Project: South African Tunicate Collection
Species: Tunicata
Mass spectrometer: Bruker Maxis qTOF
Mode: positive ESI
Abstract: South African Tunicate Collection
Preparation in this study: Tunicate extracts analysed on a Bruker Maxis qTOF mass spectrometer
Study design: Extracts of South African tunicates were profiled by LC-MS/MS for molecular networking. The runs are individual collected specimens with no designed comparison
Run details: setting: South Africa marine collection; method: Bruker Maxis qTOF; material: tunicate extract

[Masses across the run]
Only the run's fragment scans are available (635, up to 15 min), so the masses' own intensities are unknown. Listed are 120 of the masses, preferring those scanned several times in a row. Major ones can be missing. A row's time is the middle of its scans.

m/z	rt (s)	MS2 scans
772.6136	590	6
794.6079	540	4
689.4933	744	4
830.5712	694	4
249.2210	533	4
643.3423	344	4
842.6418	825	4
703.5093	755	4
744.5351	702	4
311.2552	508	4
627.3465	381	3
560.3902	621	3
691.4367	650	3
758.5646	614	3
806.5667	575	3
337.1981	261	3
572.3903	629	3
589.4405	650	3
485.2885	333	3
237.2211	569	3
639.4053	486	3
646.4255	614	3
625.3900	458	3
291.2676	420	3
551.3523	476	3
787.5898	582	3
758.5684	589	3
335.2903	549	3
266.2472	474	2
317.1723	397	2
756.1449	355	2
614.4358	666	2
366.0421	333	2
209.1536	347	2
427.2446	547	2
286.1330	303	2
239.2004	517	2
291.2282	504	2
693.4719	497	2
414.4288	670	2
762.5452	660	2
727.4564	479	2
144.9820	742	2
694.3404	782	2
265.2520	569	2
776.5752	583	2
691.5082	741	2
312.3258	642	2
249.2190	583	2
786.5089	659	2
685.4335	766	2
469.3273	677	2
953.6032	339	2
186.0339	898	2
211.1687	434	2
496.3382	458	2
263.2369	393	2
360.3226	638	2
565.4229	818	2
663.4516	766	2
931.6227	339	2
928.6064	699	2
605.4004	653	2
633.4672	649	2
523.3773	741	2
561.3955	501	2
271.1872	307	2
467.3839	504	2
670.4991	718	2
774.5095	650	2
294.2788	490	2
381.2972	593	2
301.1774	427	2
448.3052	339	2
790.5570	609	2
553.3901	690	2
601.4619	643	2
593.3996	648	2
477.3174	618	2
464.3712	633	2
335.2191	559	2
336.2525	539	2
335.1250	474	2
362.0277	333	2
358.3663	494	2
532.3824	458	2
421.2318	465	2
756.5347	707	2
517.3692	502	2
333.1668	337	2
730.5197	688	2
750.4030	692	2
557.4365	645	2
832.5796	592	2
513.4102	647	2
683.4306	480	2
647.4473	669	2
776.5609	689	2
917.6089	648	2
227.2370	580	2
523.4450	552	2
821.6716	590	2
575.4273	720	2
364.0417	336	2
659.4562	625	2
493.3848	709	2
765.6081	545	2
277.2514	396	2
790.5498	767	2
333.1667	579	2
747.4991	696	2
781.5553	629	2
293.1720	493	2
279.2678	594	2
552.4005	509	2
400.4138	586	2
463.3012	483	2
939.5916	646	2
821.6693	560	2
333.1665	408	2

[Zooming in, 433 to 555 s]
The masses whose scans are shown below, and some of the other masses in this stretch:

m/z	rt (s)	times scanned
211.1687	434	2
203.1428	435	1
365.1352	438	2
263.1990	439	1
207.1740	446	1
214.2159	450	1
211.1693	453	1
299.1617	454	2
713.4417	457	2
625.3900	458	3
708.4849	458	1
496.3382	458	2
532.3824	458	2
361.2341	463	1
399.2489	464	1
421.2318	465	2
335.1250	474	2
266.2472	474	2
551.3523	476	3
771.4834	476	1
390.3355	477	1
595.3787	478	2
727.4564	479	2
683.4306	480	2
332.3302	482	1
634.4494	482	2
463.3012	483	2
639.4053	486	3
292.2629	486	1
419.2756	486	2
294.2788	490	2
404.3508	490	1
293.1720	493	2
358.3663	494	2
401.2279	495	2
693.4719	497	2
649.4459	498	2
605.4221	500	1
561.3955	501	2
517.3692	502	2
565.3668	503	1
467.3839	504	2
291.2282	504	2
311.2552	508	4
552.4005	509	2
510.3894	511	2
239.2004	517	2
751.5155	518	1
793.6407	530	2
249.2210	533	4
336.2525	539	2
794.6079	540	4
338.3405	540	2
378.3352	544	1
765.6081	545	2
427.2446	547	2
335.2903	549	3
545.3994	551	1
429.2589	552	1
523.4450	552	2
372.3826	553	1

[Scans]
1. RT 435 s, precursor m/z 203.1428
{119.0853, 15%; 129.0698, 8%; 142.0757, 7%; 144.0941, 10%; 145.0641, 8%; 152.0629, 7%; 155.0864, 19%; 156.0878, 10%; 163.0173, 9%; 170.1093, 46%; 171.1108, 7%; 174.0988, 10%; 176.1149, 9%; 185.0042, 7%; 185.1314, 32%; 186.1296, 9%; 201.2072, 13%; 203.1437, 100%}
Ion formula C14H19O+; adduct and structure open.
Assigned peaks: 119.0853 C9H11+; 129.0698 C10H9+; 145.0641 C10H9O+; 155.0864 C12H11+; 185.1314 C14H17+; 203.1437 precursor

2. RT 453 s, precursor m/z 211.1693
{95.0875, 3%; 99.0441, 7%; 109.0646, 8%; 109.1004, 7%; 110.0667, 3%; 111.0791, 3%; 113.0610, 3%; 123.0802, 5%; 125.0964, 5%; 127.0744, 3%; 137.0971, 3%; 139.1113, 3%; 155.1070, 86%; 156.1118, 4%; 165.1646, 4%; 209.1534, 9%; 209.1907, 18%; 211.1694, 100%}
Ion formula C13H23O2+; adduct and structure open.
Assigned peaks: 99.0441 C5H7O2+; 109.0646 C7H9O+; 109.1004 C8H13+; 123.0802 C8H11O+; 125.0964 C8H13O+; 155.1070 C9H15O2+; 165.1646 C12H21+; 211.1694 precursor

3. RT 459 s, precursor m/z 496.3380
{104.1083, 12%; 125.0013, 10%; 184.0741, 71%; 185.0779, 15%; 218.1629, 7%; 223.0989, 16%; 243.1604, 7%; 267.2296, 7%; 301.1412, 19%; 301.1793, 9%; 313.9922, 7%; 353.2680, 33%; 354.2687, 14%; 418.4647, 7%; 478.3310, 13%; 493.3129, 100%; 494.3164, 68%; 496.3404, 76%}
Lipid: LPC 16:0 (C24H50NO7P, [M+H]+).
Assigned peaks: 104.1083 C5H14NO+; 125.0013 C2H6O4P+; 184.0741 C5H15NO4P+; 243.1604 C13H23O4+; 301.1412 C11H26O7P+; 301.1793 C12H30O6P+; 353.2680 C21H37O4+; 478.3310 C24H49NO6P+; 496.3404 precursor

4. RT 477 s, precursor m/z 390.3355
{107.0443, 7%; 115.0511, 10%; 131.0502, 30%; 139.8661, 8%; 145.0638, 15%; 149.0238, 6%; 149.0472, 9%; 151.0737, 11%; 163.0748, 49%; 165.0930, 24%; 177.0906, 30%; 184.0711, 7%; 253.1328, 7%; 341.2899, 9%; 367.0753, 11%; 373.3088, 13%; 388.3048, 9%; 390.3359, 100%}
Ion formula C25H44NO2+; adduct and structure open.

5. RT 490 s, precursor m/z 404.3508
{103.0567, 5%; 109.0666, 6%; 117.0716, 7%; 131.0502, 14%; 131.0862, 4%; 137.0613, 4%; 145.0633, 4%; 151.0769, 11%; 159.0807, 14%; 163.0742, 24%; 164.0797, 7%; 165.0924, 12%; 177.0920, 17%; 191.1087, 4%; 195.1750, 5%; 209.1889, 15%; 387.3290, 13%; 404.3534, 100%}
Ion formula C26H46NO2+; adduct and structure open.
Assigned peaks: 131.0502 C9H7O+; 131.0862 C10H11+; 137.0613 C8H9O2+; 151.0769 C9H11O2+; 159.0807 C11H11O+; 165.0924 C10H13O2+; 177.0920 C11H13O2+; 195.1750 C13H23O+; 209.1889 C14H25O+; 387.3290 C26H43O2+; 404.3534 precursor

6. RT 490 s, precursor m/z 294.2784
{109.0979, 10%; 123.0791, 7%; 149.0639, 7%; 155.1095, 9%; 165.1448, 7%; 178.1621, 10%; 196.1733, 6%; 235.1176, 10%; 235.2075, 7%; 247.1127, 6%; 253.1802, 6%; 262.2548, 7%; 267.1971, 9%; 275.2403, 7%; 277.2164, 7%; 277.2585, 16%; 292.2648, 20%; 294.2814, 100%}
Ion formula probably C19H36NO+. This scan alone may not settle the call.

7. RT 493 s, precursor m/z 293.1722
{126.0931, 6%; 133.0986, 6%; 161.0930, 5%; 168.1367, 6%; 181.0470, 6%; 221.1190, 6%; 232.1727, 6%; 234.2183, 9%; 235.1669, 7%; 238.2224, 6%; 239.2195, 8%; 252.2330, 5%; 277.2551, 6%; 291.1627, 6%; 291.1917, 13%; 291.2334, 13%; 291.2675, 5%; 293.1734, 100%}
Ion formula probably C17H25O4+. This scan alone may not settle the call.

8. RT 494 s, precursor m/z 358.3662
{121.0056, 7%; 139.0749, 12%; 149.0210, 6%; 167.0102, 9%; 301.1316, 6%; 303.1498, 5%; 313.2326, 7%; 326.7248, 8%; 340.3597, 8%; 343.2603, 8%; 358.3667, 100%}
Ion formula probably C22H48NO2+. This scan alone may not settle the call.

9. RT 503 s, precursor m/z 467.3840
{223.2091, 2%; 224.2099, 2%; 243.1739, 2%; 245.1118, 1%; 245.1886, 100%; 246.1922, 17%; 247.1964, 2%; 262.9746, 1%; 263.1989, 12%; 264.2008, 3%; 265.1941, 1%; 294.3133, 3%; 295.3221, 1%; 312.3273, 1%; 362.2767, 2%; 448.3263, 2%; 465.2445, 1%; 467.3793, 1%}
Ion formula probably C30H52NaO2+.

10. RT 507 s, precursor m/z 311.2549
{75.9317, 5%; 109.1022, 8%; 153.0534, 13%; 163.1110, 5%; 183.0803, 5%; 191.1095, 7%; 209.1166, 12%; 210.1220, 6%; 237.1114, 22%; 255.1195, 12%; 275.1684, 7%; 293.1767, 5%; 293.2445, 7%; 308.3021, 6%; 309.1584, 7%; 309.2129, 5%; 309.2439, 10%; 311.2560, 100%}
Mass differences fit H2O to 293.2445. Fragments with one fitting formula: 109.1022 C8H13+.

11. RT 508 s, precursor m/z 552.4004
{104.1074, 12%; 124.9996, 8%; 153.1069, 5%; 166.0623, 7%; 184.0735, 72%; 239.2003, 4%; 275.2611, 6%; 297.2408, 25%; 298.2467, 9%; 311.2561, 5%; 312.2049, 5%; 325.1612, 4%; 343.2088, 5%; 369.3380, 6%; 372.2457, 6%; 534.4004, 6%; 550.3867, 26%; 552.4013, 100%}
LPC 20:0, C28H58NO7P, [M+H]+; lysophosphatidylcholine by its class-specific fragments.
Assigned peaks: 104.1074 C5H14NO+; 124.9996 C2H6O4P+; 166.0623 C5H13NO3P+; 184.0735 C5H15NO4P+; 239.2003 C15H27O2+; 297.2408 C18H33O3+; 311.2561 C19H35O3+; 369.3380 C23H45O3+; 552.4013 precursor

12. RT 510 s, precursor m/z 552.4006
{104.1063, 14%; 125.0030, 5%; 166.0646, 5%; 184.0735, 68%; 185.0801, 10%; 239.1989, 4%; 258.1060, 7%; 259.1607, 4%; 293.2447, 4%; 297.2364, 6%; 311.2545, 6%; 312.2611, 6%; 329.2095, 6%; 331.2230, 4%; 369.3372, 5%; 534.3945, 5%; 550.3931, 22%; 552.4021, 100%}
Level 3: LPC 20:0 | C28H58NO7P | [M+H]+.
Assigned peaks: 104.1063 C5H14NO+; 166.0646 C12H8N+; 184.0735 C5H15NO4P+; 185.0801 C9H13O4+; 329.2095 C14H34O6P+; 369.3372 C23H45O3+; 534.3945 C28H57NO6P+; 552.4021 precursor

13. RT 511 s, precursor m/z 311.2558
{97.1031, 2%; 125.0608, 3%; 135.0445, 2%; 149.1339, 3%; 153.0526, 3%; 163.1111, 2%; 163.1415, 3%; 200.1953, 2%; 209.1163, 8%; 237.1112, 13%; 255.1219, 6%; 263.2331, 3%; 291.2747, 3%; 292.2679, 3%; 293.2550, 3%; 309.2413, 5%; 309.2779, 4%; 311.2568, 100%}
No confident match or formula.

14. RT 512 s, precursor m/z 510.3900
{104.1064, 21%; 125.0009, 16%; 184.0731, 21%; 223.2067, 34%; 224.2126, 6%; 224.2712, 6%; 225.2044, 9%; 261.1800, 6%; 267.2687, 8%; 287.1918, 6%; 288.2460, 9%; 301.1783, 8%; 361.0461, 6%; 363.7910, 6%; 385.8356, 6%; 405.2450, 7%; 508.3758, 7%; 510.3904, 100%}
Ion C26H57NO6P+, likely [M+H]+ of C26H56NO6P; structure open.
Assigned peaks: 104.1064 C5H14NO+; 125.0009 C2H6O4P+; 184.0731 C5H15NO4P+; 223.2067 C15H27O+; 267.2687 C18H35O+; 301.1783 C12H30O6P+; 510.3904 precursor

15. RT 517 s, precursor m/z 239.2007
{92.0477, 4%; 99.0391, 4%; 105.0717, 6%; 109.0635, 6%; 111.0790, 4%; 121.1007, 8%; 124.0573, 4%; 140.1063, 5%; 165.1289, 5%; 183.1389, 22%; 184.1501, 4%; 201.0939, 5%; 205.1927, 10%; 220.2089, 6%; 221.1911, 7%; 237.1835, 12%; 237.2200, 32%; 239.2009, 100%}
Ion formula C15H27O2+; adduct and structure open.

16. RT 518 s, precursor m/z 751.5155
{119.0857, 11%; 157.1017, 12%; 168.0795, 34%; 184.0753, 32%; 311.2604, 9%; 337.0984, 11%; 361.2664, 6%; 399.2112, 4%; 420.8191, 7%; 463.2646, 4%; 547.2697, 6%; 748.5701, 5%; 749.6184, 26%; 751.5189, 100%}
Fragments with one fitting formula: 157.1017 C12H13+, 119.0857 C9H11+.

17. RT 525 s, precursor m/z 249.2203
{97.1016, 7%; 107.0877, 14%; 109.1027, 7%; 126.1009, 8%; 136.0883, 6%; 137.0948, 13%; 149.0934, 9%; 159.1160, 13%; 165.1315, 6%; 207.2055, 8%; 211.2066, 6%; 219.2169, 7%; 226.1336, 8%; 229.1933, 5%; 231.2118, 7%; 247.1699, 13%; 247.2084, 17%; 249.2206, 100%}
Ion formula probably C17H29O+. This scan alone may not settle the call.

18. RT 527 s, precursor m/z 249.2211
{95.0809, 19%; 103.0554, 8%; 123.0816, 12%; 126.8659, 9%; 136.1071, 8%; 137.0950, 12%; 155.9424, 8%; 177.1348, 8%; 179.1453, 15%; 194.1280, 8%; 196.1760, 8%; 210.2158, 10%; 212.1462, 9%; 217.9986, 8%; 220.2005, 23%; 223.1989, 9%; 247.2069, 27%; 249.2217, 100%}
Ion formula probably C17H29O+.

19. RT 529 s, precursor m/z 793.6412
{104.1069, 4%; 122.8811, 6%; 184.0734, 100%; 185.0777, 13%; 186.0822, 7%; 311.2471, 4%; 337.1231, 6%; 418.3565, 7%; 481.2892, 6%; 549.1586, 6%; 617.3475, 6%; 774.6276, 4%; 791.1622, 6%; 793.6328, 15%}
Ion C43H90N2O8P+, likely [M+NH4]+ of C43H86NO8P; structure open. Class: Glycerophospholipids.
Assigned peaks: 104.1069 C5H14NO+; 184.0734 C5H15NO4P+

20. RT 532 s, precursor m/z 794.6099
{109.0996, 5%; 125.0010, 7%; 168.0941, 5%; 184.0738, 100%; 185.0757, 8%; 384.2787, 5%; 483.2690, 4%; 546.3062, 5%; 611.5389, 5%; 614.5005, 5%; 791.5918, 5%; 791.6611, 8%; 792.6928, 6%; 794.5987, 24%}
Level 3: PC O-38:5 | C46H84NO7P | [M+H]+.
Assigned peaks: 125.0010 C2H6O4P+; 184.0738 C5H15NO4P+; 611.5389 C41H71O3+; 794.5987 precursor

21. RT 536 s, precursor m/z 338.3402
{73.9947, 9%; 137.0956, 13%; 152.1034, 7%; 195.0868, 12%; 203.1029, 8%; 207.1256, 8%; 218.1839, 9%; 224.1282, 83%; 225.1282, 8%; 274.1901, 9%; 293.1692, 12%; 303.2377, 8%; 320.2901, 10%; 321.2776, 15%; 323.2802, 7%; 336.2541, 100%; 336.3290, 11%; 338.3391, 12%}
Ion formula probably C22H44NO+. This scan alone may not settle the call.

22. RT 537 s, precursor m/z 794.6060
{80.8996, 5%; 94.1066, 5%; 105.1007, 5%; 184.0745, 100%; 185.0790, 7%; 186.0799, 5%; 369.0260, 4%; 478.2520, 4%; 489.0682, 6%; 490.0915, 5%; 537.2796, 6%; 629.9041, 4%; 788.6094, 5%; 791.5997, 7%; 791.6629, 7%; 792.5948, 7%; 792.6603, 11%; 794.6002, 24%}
[M+H]+ of PC O-38:5, C46H84NO7P (rule-based lipid annotation).

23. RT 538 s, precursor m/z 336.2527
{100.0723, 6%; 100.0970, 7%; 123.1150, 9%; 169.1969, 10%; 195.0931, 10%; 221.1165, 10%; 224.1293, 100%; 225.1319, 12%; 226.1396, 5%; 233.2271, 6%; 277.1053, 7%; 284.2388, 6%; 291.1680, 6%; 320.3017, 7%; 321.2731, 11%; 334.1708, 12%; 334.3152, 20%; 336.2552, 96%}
Ion formula C20H34NO3+; adduct and structure open.
Assigned peaks: 221.1165 C13H17O3+; 224.1293 C12H18NO3+; 233.2271 C17H29+; 336.2552 precursor

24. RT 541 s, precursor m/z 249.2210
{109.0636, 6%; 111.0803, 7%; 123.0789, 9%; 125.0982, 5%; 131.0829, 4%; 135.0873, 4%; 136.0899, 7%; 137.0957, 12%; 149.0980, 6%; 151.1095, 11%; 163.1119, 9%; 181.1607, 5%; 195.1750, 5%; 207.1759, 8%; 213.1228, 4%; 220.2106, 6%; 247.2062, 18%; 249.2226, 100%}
Ion formula probably C17H29O+.

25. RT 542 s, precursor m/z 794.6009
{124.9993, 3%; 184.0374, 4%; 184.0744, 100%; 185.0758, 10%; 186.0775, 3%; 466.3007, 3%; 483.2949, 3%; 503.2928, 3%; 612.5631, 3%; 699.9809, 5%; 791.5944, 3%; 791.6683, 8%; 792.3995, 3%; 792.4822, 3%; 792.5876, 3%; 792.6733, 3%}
Lipid: PC O-38:5 (C46H84NO7P, [M+H]+).
Assigned peaks: 184.0744 C5H15NO4P+

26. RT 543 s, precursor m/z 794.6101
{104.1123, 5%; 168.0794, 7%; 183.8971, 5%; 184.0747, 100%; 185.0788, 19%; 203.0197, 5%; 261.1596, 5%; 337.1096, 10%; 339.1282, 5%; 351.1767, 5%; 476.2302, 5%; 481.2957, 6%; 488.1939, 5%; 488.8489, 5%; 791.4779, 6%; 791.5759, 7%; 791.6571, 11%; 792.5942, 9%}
Level 3: PC O-38:5 | C46H84NO7P | [M+H]+. Sum composition; the individual chains are not resolved.
Assigned peaks: 168.0794 C5H15NO3P+

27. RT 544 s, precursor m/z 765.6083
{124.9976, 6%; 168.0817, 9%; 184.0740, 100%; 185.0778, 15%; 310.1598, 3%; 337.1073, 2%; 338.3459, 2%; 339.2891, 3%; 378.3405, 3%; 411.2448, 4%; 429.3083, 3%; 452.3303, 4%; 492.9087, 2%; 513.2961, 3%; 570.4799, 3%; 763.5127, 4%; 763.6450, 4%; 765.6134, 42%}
A weak lead: PC 33:0, C41H82NO8P, [M+NH4]+.
Assigned peaks: 124.9976 C4HN2O3+; 168.0817 C12H10N+; 184.0740 C5H15NO4P+; 765.6134 precursor

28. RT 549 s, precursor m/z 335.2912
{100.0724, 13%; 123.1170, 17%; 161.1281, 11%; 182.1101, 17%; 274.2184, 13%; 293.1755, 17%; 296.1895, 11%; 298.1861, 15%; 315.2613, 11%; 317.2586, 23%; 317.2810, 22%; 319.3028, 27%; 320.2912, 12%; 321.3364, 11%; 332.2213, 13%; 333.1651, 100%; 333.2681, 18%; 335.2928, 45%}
Mass differences fit H2O to 317.2810. Fragments with one fitting formula: 123.1170 C9H15+.

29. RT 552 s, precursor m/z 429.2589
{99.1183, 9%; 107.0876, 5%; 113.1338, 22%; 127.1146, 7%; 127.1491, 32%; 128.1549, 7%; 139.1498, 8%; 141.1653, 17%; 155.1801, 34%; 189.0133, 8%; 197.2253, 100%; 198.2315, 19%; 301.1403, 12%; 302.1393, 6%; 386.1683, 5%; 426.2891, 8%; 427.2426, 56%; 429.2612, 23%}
Fragments with one fitting formula: 155.1801 C11H23+, 141.1653 C10H21+, 127.1491 C9H19+, 113.1338 C8H17+, 99.1183 C7H15+. Formula candidates: C21H37N2O7+ 0.12.

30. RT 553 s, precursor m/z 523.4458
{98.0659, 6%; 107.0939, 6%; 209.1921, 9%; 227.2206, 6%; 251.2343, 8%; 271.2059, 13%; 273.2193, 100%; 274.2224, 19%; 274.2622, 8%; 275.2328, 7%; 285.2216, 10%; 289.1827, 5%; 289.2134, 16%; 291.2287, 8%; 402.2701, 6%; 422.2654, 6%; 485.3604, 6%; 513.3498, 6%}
Ion formula probably C34H60NaO2+.
Assigned peaks: 209.1921 C14H25O+; 251.2343 C15H32NaO+; 273.2193 C17H30NaO+; 275.2328 C17H32NaO+; 289.2134 C17H30NaO2+; 291.2287 C17H32NaO2+

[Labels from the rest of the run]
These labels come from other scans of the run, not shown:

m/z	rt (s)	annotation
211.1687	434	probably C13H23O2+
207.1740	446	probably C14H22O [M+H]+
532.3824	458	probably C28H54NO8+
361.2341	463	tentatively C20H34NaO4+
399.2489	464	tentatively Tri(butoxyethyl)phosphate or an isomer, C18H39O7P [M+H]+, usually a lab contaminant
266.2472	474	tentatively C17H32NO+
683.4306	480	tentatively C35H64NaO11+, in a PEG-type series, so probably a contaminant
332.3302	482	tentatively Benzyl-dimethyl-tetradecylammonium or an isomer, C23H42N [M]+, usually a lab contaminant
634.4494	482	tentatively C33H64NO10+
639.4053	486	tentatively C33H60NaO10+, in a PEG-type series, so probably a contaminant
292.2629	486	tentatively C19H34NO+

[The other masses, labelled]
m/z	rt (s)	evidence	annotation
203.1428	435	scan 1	C14H19O+
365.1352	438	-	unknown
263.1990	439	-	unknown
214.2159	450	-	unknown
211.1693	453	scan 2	C13H23O2+
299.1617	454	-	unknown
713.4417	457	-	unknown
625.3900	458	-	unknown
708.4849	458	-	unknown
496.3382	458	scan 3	LPC 16:0, C24H50NO7P [M+H]+
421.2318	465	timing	probably [M+Na]+ of the molecule that gives 399.2489 (tentatively Tri(butoxyethyl)phosphate or an isomer), usually a lab contaminant
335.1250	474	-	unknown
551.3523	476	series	likely a PEG-type polymer or detergent, one of a series 44.026 Da apart in neutral mass
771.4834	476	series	likely a PEG-type polymer or detergent, one of a series 44.026 Da apart in neutral mass
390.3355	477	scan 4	probably C25H44NO2+
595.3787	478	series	likely a PEG-type polymer or detergent, one of a series 44.026 Da apart in neutral mass
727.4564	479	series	likely a PEG-type polymer or detergent, one of a series 44.026 Da apart in neutral mass
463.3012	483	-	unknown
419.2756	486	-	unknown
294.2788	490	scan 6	tentatively C19H36NO+
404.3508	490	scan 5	C26H46NO2+
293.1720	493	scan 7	tentatively C17H25O4+
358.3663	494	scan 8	tentatively C22H48NO2+
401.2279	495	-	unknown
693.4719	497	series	likely a PEG-type polymer or detergent, one of a series 44.026 Da apart in neutral mass
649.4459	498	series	likely a PEG-type polymer or detergent, one of a series 44.026 Da apart in neutral mass
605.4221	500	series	likely a PEG-type polymer or detergent, one of a series 44.026 Da apart in neutral mass
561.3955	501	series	likely a PEG-type polymer or detergent, one of a series 44.026 Da apart in neutral mass
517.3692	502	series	likely a PEG-type polymer or detergent, one of a series 44.026 Da apart in neutral mass
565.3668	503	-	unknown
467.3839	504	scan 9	tentatively C30H52NaO2+
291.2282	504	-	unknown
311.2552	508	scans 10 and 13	unknown
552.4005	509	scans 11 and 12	LPC 20:0, C28H58NO7P [M+H]+
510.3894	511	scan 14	probably C26H56NO6P [M+H]+
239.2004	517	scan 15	probably C15H27O2+
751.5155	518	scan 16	unknown
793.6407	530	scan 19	probably C43H86NO8P [M+NH4]+
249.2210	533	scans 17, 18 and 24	tentatively C17H29O+
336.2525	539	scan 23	C20H34NO3+
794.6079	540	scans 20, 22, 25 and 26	PC O-38:5, C46H84NO7P [M+H]+
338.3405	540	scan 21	tentatively C22H44NO+
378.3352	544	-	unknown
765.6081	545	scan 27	tentatively PC 33:0, C41H82NO8P [M+NH4]+
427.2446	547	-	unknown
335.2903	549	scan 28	unknown
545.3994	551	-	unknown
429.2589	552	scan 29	unknown
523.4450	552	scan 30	tentatively C34H60NaO2+
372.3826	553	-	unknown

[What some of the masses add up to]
- At 464 s, 2 masses probably come from one molecule, tentatively Tri(butoxyethyl)phosphate or an isomer (C18H39O7P), usually a lab contaminant: 399.2489 [M+H]+ and 421.2318 [M+Na]+.